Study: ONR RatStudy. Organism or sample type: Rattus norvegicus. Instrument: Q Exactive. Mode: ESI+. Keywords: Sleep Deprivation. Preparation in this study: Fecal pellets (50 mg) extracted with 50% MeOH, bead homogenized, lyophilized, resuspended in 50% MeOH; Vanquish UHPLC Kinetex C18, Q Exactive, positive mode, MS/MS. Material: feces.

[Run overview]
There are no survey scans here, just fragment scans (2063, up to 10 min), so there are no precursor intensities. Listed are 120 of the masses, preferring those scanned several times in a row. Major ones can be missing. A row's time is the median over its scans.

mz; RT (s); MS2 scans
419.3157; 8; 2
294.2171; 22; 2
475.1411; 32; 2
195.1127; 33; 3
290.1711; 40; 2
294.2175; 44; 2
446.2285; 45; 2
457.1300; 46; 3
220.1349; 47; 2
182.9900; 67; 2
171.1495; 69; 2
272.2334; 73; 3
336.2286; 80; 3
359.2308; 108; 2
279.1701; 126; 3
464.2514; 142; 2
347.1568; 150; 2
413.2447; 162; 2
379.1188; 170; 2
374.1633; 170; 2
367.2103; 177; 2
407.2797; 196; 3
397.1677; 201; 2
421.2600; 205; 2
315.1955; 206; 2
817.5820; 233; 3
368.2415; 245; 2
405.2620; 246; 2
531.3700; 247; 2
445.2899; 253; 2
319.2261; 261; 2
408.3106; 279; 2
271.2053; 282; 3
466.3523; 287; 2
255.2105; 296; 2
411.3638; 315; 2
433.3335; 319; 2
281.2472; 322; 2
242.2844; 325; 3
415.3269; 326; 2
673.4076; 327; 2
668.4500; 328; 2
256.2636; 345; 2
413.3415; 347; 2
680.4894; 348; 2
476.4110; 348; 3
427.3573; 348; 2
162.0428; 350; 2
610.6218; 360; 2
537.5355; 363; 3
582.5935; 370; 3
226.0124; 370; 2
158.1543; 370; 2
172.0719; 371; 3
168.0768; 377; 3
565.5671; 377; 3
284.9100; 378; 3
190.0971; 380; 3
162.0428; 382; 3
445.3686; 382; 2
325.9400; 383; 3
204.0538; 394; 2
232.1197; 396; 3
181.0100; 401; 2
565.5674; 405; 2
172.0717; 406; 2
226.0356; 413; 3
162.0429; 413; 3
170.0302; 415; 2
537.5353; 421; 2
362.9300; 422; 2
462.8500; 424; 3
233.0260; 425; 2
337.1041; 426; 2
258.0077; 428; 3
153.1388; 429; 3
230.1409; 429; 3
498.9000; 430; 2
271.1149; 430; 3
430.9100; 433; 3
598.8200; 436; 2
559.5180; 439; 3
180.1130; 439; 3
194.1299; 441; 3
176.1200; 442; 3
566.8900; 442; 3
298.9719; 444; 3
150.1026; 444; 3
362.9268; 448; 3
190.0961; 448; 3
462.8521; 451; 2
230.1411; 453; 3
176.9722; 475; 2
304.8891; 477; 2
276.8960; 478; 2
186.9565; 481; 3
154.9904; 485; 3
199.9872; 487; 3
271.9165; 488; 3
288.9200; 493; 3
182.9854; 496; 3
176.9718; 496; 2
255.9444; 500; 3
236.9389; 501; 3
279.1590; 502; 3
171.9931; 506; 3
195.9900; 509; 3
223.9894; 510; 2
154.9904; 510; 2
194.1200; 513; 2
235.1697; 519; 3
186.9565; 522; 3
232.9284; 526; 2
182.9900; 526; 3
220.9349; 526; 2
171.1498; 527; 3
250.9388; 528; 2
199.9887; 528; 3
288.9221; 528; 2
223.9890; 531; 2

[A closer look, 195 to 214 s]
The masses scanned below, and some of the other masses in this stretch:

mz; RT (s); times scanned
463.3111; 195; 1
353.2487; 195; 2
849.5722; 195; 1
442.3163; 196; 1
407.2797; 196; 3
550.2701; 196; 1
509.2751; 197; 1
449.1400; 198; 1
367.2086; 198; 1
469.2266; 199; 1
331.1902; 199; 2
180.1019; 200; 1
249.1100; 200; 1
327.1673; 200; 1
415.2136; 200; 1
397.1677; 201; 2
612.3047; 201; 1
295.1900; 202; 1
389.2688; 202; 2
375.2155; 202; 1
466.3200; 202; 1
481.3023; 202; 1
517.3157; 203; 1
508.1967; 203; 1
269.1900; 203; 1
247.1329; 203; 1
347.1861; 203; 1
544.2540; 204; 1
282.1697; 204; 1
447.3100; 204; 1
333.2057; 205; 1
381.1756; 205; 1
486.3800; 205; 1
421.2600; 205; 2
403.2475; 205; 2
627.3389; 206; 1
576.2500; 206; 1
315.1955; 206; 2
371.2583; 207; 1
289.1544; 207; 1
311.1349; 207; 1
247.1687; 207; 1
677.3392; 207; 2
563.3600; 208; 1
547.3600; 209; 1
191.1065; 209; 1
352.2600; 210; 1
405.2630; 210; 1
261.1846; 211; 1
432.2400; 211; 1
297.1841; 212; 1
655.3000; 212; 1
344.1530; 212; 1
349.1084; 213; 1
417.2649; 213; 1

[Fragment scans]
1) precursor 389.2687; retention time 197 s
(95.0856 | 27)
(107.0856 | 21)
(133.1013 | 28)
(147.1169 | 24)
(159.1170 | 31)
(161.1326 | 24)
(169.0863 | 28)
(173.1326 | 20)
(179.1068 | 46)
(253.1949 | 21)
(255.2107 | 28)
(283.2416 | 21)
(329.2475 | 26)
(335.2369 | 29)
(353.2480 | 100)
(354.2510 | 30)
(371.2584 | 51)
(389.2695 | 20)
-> Level 3: related to the [M+H-H2O]+ ion of a known compound, CC(C(O)CC(=O)O)C1CCC2C3C(O)CC4CC(O)CCC4(C)C3CCC12C, with -H2 (-2.0157 Da). 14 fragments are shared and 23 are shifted. Ion formula C24H37O4+. The formula is firmer than the structure.
Peak assignments: 95.0856 C7H11+ | 107.0856 C8H11+ | 133.1013 C10H13+ | 147.1169 C11H15+ | 159.1170 C12H15+ | 161.1326 C12H17+ | 169.0863 C9H13O3+ | 173.1326 C13H17+ | 179.1068 C11H15O2+ | 253.1949 C19H25+ | 255.2107 C19H27+ | 283.2416 C21H31+ | 335.2369 C24H31O+ loss of 3 H2O | 353.2480 C24H33O2+ loss of 2 H2O | 371.2584 C24H35O3+ loss of H2O | 389.2695 precursor

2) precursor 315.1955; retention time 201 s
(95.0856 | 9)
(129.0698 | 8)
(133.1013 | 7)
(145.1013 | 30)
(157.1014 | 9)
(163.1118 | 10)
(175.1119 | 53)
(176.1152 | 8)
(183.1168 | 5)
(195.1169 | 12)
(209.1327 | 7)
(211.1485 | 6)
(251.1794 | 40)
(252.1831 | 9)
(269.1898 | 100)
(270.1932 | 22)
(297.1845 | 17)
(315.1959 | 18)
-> Composition C20H27O3+; not identified further.
Peak assignments: 95.0856 C7H11+ | 129.0698 C10H9+ | 133.1013 C10H13+ | 145.1013 C11H13+ | 157.1014 C12H13+ | 163.1118 C11H15O+ | 175.1119 C12H15O+ | 183.1168 C14H15+ | 195.1169 C15H15+ | 209.1327 C16H17+ | 211.1485 C16H19+ | 251.1794 C19H23+ loss of CH2O2 + H2O | 269.1898 C19H25O+ loss of CH2O2 | 297.1845 C20H25O2+ loss of H2O | 315.1959 precursor

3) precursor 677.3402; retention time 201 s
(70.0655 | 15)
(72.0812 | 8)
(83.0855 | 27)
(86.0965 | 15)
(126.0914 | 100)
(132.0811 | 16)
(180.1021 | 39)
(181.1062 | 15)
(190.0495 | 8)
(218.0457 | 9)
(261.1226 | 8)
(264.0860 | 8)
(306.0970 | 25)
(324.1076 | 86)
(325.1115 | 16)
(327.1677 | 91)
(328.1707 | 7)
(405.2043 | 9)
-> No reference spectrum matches. Formula: undetermined. Fragments with one fitting formula: 132.0811 C9H10N+, 86.0965 C5H12N+, 83.0855 C6H11+, 72.0812 C4H10N+, 70.0655 C4H8N+.

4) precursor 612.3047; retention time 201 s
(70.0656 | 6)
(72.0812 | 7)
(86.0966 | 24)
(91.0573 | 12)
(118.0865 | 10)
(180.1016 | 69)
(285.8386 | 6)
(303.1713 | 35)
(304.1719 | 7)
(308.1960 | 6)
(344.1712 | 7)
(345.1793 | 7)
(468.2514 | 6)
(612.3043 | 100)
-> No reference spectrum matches. Formula: undetermined. Fragments with one fitting formula: 118.0865 C5H12NO2+, 86.0966 C5H12N+, 72.0812 C4H10N+, 70.0656 C4H8N+.

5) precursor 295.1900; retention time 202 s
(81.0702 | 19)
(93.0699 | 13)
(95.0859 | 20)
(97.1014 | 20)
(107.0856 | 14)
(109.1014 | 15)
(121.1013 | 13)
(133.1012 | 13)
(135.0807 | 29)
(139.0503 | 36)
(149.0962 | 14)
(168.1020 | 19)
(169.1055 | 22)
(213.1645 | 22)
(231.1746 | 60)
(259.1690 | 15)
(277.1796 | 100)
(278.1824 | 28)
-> Ion C17H27O4+, likely [M+H]+ of C17H26O4; structure open.
Peak assignments: 81.0702 C6H9+ | 93.0699 C7H9+ | 95.0859 C7H11+ | 97.1014 C7H13+ | 107.0856 C8H11+ | 109.1014 C8H13+ | 121.1013 C9H13+ | 133.1012 C10H13+ | 135.0807 C9H11O+ | 149.0962 C10H13O+ | 213.1645 C16H21+ | 231.1746 C16H23O+ loss of CH2O2 + H2O | 259.1690 C17H23O2+ loss of 2 H2O | 277.1796 C17H25O3+ loss of H2O

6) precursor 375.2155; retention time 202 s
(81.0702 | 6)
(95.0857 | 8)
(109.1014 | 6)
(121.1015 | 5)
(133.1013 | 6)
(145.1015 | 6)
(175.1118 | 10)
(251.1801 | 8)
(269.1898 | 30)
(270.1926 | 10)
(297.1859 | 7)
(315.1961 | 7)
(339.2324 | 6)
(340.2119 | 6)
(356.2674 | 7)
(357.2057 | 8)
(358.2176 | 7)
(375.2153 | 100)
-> Ion C22H31O5+, likely [M+H]+ of C22H30O5; structure open.
Peak assignments: 81.0702 C6H9+ | 95.0857 C7H11+ | 109.1014 C8H13+ | 121.1015 C9H13+ | 133.1013 C10H13+ | 145.1015 C11H13+ | 175.1118 C12H15O+ | 251.1801 C19H23+ | 269.1898 C19H25O+ | 297.1859 C20H25O2+ loss of C2H6O3 | 315.1961 C20H27O3+ loss of C2H4O2 | 357.2057 C22H29O4+ loss of H2O | 375.2153 precursor

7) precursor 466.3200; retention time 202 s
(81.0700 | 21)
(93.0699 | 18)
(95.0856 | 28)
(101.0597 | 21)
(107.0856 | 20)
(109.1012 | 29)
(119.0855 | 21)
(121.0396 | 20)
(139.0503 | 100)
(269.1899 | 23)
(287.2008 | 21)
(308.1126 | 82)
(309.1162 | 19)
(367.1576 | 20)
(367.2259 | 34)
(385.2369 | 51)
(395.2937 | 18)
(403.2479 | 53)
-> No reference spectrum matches. Formula: undetermined. Fragments with one fitting formula: 119.0855 C9H11+, 109.1012 C8H13+, 107.0856 C8H11+, 95.0856 C7H11+, 93.0699 C7H9+, 81.0700 C6H9+.

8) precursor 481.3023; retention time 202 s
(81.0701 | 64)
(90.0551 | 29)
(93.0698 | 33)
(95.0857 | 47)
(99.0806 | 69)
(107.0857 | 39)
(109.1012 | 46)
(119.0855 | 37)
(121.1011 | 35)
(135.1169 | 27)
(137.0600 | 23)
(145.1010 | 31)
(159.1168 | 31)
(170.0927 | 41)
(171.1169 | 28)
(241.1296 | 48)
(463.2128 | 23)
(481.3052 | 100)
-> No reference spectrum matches. Formula: undetermined. Fragments with one fitting formula: 171.1169 C13H15+, 159.1168 C12H15+, 145.1010 C11H13+, 135.1169 C10H15+, 121.1011 C9H13+, 119.0855 C9H11+, 109.1012 C8H13+, 107.0857 C8H11+, 95.0857 C7H11+, 93.0698 C7H9+, 90.0551 C3H8NO2+, 81.0701 C6H9+.

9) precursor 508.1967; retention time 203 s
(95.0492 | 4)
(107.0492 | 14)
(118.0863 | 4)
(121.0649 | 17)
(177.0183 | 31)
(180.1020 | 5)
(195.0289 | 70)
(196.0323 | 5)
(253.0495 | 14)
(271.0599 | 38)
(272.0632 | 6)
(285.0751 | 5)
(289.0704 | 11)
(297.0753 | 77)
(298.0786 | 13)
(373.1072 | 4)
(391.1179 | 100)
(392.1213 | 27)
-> Composition C28H30NO8+; not identified further.
Peak assignments: 107.0492 C7H7O+ | 121.0649 C8H9O+ | 177.0183 C9H5O4+ | 180.1020 C10H14NO2+ | 195.0289 C9H7O5+ | 253.0495 C15H9O4+ | 271.0599 C15H11O5+ | 285.0751 C16H13O5+ | 289.0704 C15H13O6+ | 297.0753 C17H13O5+ | 373.1072 C23H17O5+ | 391.1179 C23H19O6+

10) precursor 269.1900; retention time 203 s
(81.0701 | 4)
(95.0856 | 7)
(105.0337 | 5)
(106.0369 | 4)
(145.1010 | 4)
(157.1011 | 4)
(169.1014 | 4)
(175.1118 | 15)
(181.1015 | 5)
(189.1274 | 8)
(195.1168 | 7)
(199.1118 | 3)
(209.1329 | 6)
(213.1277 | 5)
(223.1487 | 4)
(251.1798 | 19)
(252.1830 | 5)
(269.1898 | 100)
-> Composition C19H25O+; not identified further.
Peak assignments: 81.0701 C6H9+ | 95.0856 C7H11+ | 105.0337 C7H5O+ | 145.1010 C11H13+ | 157.1011 C12H13+ | 169.1014 C13H13+ | 175.1118 C12H15O+ loss of C7H10 | 181.1015 C14H13+ loss of C5H12O | 189.1274 C13H17O+ loss of C6H8 | 195.1168 C15H15+ loss of C4H10O | 199.1118 C14H15O+ loss of C5H10 | 209.1329 C16H17+ loss of C3H8O | 213.1277 C15H17O+ loss of C4H8 | 223.1487 C17H19+ loss of C2H6O | 251.1798 C19H23+ loss of H2O | 269.1898 precursor

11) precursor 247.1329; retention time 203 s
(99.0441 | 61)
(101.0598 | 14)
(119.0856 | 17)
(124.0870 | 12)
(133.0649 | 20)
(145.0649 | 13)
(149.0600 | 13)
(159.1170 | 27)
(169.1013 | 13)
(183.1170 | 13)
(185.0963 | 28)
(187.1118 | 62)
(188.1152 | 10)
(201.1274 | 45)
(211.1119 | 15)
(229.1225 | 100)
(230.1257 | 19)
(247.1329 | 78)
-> Composition C15H19O3+; not identified further.
Peak assignments: 99.0441 C5H7O2+ | 101.0598 C5H9O2+ | 119.0856 C9H11+ | 133.0649 C9H9O+ | 145.0649 C10H9O+ | 149.0600 C9H9O2+ loss of C6H10O | 159.1170 C12H15+ loss of C3H4O3 | 169.1013 C13H13+ loss of C2H6O3 | 183.1170 C14H15+ loss of CH2O2 + H2O | 185.0963 C13H13O+ loss of C2H6O2 | 187.1118 C13H15O+ loss of C2H4O2 | 201.1274 C14H17O+ loss of CH2O2 | 211.1119 C15H15O+ loss of 2 H2O | 229.1225 C15H17O2+ loss of H2O | 247.1329 precursor

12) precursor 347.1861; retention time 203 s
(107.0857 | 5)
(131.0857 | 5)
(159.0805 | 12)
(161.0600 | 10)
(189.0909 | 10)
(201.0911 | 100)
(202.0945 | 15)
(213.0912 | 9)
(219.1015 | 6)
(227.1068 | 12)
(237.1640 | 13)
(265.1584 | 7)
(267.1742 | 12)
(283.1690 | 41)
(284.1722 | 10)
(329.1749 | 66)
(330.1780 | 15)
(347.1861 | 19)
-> Composition C20H27O5+; not identified further.
Peak assignments: 107.0857 C8H11+ | 131.0857 C10H11+ | 159.0805 C11H11O+ | 161.0600 C10H9O2+ | 189.0909 C12H13O2+ | 201.0911 C13H13O2+ | 213.0912 C14H13O2+ | 219.1015 C13H15O3+ | 227.1068 C15H15O2+ | 237.1640 C18H21+ | 265.1584 C19H21O+ | 267.1742 C19H23O+ loss of CH4O4 | 283.1690 C19H23O2+ loss of CH2O2 + H2O | 329.1749 C20H25O4+ loss of H2O | 347.1861 precursor

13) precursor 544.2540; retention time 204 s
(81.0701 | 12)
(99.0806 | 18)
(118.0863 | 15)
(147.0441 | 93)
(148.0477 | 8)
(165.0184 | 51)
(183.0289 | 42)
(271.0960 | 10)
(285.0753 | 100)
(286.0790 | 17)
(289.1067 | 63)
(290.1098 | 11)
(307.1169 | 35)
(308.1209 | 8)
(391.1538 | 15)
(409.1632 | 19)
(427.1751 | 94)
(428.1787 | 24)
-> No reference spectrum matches. Formula: undetermined. Fragments with one fitting formula: 118.0863 C5H12NO2+, 81.0701 C6H9+.

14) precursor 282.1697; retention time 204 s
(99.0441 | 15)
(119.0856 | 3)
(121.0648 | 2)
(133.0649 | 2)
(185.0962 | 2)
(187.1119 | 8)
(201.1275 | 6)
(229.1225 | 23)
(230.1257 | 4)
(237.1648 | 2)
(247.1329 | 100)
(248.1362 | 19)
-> Ion C15H24NO4+, likely [M+NH4]+ of C15H20O4; structure open.
Peak assignments: 99.0441 C5H7O2+ | 187.1119 C13H15O+ | 201.1275 C14H17O+ | 229.1225 C15H17O2+ loss of 2 H2O + NH3 | 247.1329 C15H19O3+ loss of H2O + NH3

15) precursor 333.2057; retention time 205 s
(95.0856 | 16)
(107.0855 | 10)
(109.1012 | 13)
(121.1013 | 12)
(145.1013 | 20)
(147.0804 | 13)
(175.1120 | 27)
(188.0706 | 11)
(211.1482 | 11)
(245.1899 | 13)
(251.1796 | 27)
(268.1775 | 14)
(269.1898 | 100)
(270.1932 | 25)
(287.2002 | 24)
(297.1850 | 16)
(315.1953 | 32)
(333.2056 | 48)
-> Composition C20H29O4+; not identified further. Likely class: Prenol lipids.
Peak assignments: 95.0856 C7H11+ | 107.0855 C8H11+ | 109.1012 C8H13+ | 121.1013 C9H13+ | 145.1013 C11H13+ | 147.0804 C10H11O+ | 175.1120 C12H15O+ | 211.1482 C16H19+ | 245.1899 C17H25O+ loss of C3H4O3 | 251.1796 C19H23+ | 269.1898 C19H25O+ loss of CH2O2 + H2O | 287.2002 C19H27O2+ loss of CH2O2 | 297.1850 C20H25O2+ loss of 2 H2O | 315.1953 C20H27O3+ loss of H2O | 333.2056 precursor

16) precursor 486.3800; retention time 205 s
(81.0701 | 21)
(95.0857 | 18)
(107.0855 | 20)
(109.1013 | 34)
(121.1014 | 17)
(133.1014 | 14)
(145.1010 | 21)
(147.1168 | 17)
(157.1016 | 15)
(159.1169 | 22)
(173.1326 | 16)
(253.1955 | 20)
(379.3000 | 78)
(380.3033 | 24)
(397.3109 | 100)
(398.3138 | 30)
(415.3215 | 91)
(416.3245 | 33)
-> Ion C27H52NO6+, likely [M+NH4]+ of C27H48O6; structure open. Likely class: Steroids and steroid derivatives.
Peak assignments: 81.0701 C6H9+ | 95.0857 C7H11+ | 107.0855 C8H11+ | 109.1013 C8H13+ | 121.1014 C9H13+ | 133.1014 C10H13+ | 145.1010 C11H13+ | 147.1168 C11H15+ | 157.1016 C12H13+ | 159.1169 C12H15+ | 173.1326 C13H17+ | 253.1955 C19H25+ | 397.3109 C27H41O2+ | 415.3215 C27H43O3+

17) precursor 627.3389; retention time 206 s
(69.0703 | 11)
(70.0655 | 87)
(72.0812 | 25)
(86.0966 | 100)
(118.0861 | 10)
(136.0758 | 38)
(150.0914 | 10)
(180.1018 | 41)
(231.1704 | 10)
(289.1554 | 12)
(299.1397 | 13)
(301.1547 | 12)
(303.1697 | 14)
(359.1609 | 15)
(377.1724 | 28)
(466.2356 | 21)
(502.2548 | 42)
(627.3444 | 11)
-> Ion C33H47N4O8+, likely [M+H]+ of C33H46N4O8; structure open. Likely class: Tetrapyrroles and derivatives.
Peak assignments: 69.0703 C5H9+ | 70.0655 C4H8N+ | 72.0812 C4H10N+ | 86.0966 C5H12N+ | 118.0861 C5H12NO2+ | 136.0758 C8H10NO+ | 150.0914 C9H12NO+ | 180.1018 C10H14NO2+ | 231.1704 C11H23N2O3+ | 289.1554 C16H21N2O3+ | 299.1397 C17H19N2O3+ | 301.1547 C17H21N2O3+ | 303.1697 C17H23N2O3+ | 359.1609 C19H23N2O5+ | 502.2548 C26H36N3O7+ | 627.3444 precursor

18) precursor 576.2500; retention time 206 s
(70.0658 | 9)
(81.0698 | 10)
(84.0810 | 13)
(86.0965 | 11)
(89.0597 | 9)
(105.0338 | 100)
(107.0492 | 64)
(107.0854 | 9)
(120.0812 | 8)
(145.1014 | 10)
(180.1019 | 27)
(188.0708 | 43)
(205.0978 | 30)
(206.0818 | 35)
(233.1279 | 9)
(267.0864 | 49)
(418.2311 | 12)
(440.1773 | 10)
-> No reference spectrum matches. Formula: undetermined. Fragments with one fitting formula: 145.1014 C11H13+, 120.0812 C8H10N+, 107.0854 C8H11+, 89.0597 C4H9O2+, 86.0965 C5H12N+, 84.0810 C5H10N+, 81.0698 C6H9+, 70.0658 C4H8N+.

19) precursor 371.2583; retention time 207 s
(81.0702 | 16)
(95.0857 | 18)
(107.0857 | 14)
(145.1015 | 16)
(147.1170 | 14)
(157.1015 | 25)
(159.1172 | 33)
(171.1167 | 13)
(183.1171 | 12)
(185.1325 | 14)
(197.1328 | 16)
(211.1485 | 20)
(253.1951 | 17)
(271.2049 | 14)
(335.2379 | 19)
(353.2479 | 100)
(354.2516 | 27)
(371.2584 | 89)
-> Composition C24H35O3+; not identified further. Likely class: Steroids and steroid derivatives.
Peak assignments: 81.0702 C6H9+ | 95.0857 C7H11+ | 107.0857 C8H11+ | 145.1015 C11H13+ | 147.1170 C11H15+ | 157.1015 C12H13+ | 159.1172 C12H15+ | 171.1167 C13H15+ | 183.1171 C14H15+ | 185.1325 C14H17+ | 197.1328 C15H17+ | 211.1485 C16H19+ | 253.1951 C19H25+ | 271.2049 C19H27O+ | 335.2379 C24H31O+ loss of 2 H2O | 353.2479 C24H33O2+ loss of H2O | 371.2584 precursor

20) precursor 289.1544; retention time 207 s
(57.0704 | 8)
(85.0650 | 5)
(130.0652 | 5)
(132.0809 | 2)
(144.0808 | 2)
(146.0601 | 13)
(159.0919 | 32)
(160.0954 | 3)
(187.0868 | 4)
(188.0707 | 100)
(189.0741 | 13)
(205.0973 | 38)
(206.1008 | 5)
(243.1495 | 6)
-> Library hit: Trp-C5:0; C16H20N2O3; [M+H]+; CCCCC(=O)NC(Cc1c[nH]c2ccccc12)C(=O)O. Stereochemistry is not determined.
Peak assignments: 57.0704 C4H9+ | 85.0650 C5H9O+ | 130.0652 C9H8N+ indolylmethyl (quinolinium) | 132.0809 C9H10N+ | 144.0808 C10H10N+ | 146.0601 C9H8NO+ | 159.0919 C10H11N2+ tryptophan immonium | 187.0868 C11H11N2O+ | 188.0707 C11H10NO2+ | 205.0973 C11H13N2O2+ loss of C5H8O | 243.1495 C15H19N2O+ loss of CH2O2

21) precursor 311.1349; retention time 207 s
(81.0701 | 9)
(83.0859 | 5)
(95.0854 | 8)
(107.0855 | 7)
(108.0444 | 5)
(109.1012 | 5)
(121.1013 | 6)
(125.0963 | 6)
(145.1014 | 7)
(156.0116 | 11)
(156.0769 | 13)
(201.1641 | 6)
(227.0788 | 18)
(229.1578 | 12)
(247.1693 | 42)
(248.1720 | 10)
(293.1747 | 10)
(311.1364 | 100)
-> Comes out with scan 20, and together they fit one molecule, C16H20N2O3, as [M+H]+ there and [M+Na]+ here. That would make the ion C16H20N2NaO3+.

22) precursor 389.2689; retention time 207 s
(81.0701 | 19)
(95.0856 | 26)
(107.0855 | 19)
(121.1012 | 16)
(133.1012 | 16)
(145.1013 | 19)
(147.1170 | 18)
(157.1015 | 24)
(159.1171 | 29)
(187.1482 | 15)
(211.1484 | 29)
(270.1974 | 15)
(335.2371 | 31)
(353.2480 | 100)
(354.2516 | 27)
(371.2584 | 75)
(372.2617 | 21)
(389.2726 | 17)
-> Composition C24H37O4+; not identified further. Likely class: Steroids and steroid derivatives. Possibly formed in the source.
Peak assignments: 81.0701 C6H9+ | 95.0856 C7H11+ | 107.0855 C8H11+ | 121.1012 C9H13+ | 133.1012 C10H13+ | 145.1013 C11H13+ | 147.1170 C11H15+ | 157.1015 C12H13+ | 159.1171 C12H15+ | 187.1482 C14H19+ | 211.1484 C16H19+ | 270.1974 C19H26O+• | 335.2371 C24H31O+ loss of 3 H2O | 353.2480 C24H33O2+ loss of 2 H2O | 371.2584 C24H35O3+ loss of H2O | 389.2726 precursor

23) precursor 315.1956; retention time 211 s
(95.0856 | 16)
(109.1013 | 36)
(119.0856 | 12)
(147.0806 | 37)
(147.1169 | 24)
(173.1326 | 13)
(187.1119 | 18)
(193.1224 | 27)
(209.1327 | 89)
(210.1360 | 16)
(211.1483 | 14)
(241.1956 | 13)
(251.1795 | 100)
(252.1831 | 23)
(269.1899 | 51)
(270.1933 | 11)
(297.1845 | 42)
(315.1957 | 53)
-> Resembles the [M+H-H2O]+ spectrum of 7-hydroxy-1,4a-dimethyl-9-oxo-7-propan-2-yl-2,3,4,4b,5,6,10,10a-octahydrophenanthrene-1-carboxylic acid (CC(C)C1(O)C=C2C(=O)CC3C(C)(C(=O)O)CCCC3(C)C2CC1, m/z 317.2111); the precursor differs by -H2. 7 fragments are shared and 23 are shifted. Ion formula C20H27O3+. The formula is firmer than the structure.
Peak assignments: 95.0856 C7H11+ | 109.1013 C8H13+ | 119.0856 C9H11+ | 147.0806 C10H11O+ | 147.1169 C11H15+ | 173.1326 C13H17+ | 187.1119 C13H15O+ | 209.1327 C16H17+ | 211.1483 C16H19+ | 241.1956 C18H25+ loss of C2H2O3 | 251.1795 C19H23+ loss of CH2O2 + H2O | 269.1899 C19H25O+ loss of CH2O2 | 297.1845 C20H25O2+ loss of H2O | 315.1957 precursor

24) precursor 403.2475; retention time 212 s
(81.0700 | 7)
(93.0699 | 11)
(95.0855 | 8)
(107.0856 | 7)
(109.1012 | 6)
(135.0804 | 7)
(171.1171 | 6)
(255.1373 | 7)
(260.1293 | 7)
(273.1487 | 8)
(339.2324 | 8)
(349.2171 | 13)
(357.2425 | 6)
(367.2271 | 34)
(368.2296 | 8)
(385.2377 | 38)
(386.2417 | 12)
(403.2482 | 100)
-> Composition C24H35O5+; not identified further. Likely class: Steroids and steroid derivatives.
Peak assignments: 81.0700 C6H9+ | 93.0699 C7H9+ | 95.0855 C7H11+ | 107.0856 C8H11+ | 109.1012 C8H13+ | 135.0804 C9H11O+ | 171.1171 C13H15+ | 255.1373 C17H19O2+ | 273.1487 C17H21O3+ | 339.2324 C23H31O2+ loss of CH2O2 + H2O | 349.2171 C24H29O2+ loss of 3 H2O | 357.2425 C23H33O3+ loss of CH2O2 | 367.2271 C24H31O3+ loss of 2 H2O | 385.2377 C24H33O4+ loss of H2O | 403.2482 precursor

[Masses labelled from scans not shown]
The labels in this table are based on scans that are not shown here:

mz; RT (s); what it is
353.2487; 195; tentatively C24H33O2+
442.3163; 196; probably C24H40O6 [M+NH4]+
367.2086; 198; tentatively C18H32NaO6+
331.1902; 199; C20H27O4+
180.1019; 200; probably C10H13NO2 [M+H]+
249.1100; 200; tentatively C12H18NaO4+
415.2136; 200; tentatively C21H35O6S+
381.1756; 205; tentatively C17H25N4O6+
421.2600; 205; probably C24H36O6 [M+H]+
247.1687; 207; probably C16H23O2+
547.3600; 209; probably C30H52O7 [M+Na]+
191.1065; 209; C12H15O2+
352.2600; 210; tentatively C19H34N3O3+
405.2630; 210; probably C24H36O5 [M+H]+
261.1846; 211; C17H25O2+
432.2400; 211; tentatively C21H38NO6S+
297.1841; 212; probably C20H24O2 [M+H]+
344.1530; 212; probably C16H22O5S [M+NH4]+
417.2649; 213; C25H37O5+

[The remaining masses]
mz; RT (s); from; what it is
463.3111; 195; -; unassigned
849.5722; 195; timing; probably [2M+H]+ of the molecule that gives 442.3163 (C24H40O6)
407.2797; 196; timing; probably [M+H-H2O]+ of the molecule that gives 442.3163 (C24H40O6)
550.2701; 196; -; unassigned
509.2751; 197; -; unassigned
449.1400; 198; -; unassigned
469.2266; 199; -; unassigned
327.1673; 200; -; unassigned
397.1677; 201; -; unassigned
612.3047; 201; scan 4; unassigned
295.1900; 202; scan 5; probably C17H26O4 [M+H]+
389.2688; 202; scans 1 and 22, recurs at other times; C24H37O4+ (perhaps background, or a peak's tail)
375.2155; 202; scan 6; probably C22H30O5 [M+H]+
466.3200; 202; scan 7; unassigned
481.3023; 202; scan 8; unassigned
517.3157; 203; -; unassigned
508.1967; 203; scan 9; C28H30NO8+
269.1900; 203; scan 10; C19H25O+
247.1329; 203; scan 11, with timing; probably [M+H-H2O]+ of the molecule that gives 282.1697 (C15H20O4)
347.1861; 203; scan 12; C20H27O5+
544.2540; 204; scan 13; unassigned
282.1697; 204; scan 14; probably C15H20O4 [M+NH4]+
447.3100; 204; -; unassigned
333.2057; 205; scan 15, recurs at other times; C20H29O4+ (perhaps background, or a peak's tail)
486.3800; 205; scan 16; probably C27H48O6 [M+NH4]+
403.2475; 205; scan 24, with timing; probably [M+H-H2O]+ of the molecule that gives 421.2600 (C24H36O6)
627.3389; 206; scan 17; probably C33H46N4O8 [M+H]+
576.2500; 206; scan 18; unassigned
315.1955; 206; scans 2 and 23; C20H27O3+
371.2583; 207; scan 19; C24H35O3+
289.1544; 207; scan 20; putatively Trp-C5:0, C16H20N2O3 [M+H]+
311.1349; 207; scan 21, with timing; probably [M+Na]+ of the molecule that gives 289.1544 (putatively Trp-C5:0)
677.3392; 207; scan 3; unassigned
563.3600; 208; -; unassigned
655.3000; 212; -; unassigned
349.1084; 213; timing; probably [M+Na]+ of the molecule that gives 344.1530 (C16H22O5S)

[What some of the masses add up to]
- At 196 s, 3 masses probably come from one molecule, C24H40O6: 442.3163 [M+NH4]+, 407.2797 [M+H-H2O]+ and 849.5722 [2M+H]+.
- At 204 s, 2 masses probably come from one molecule, C15H20O4: 282.1697 [M+NH4]+ and 247.1329 [M+H-H2O]+.
- At 205 s, 2 masses probably come from one molecule, C24H36O6: 421.2600 [M+H]+ and 403.2475 [M+H-H2O]+.
- At 207 s, 2 masses probably come from one molecule, putatively Trp-C5:0 (C16H20N2O3): 289.1544 [M+H]+ and 311.1349 [M+Na]+.
- At 212 s, 2 masses probably come from one molecule, C16H22O5S: 344.1530 [M+NH4]+ and 349.1084 [M+Na]+.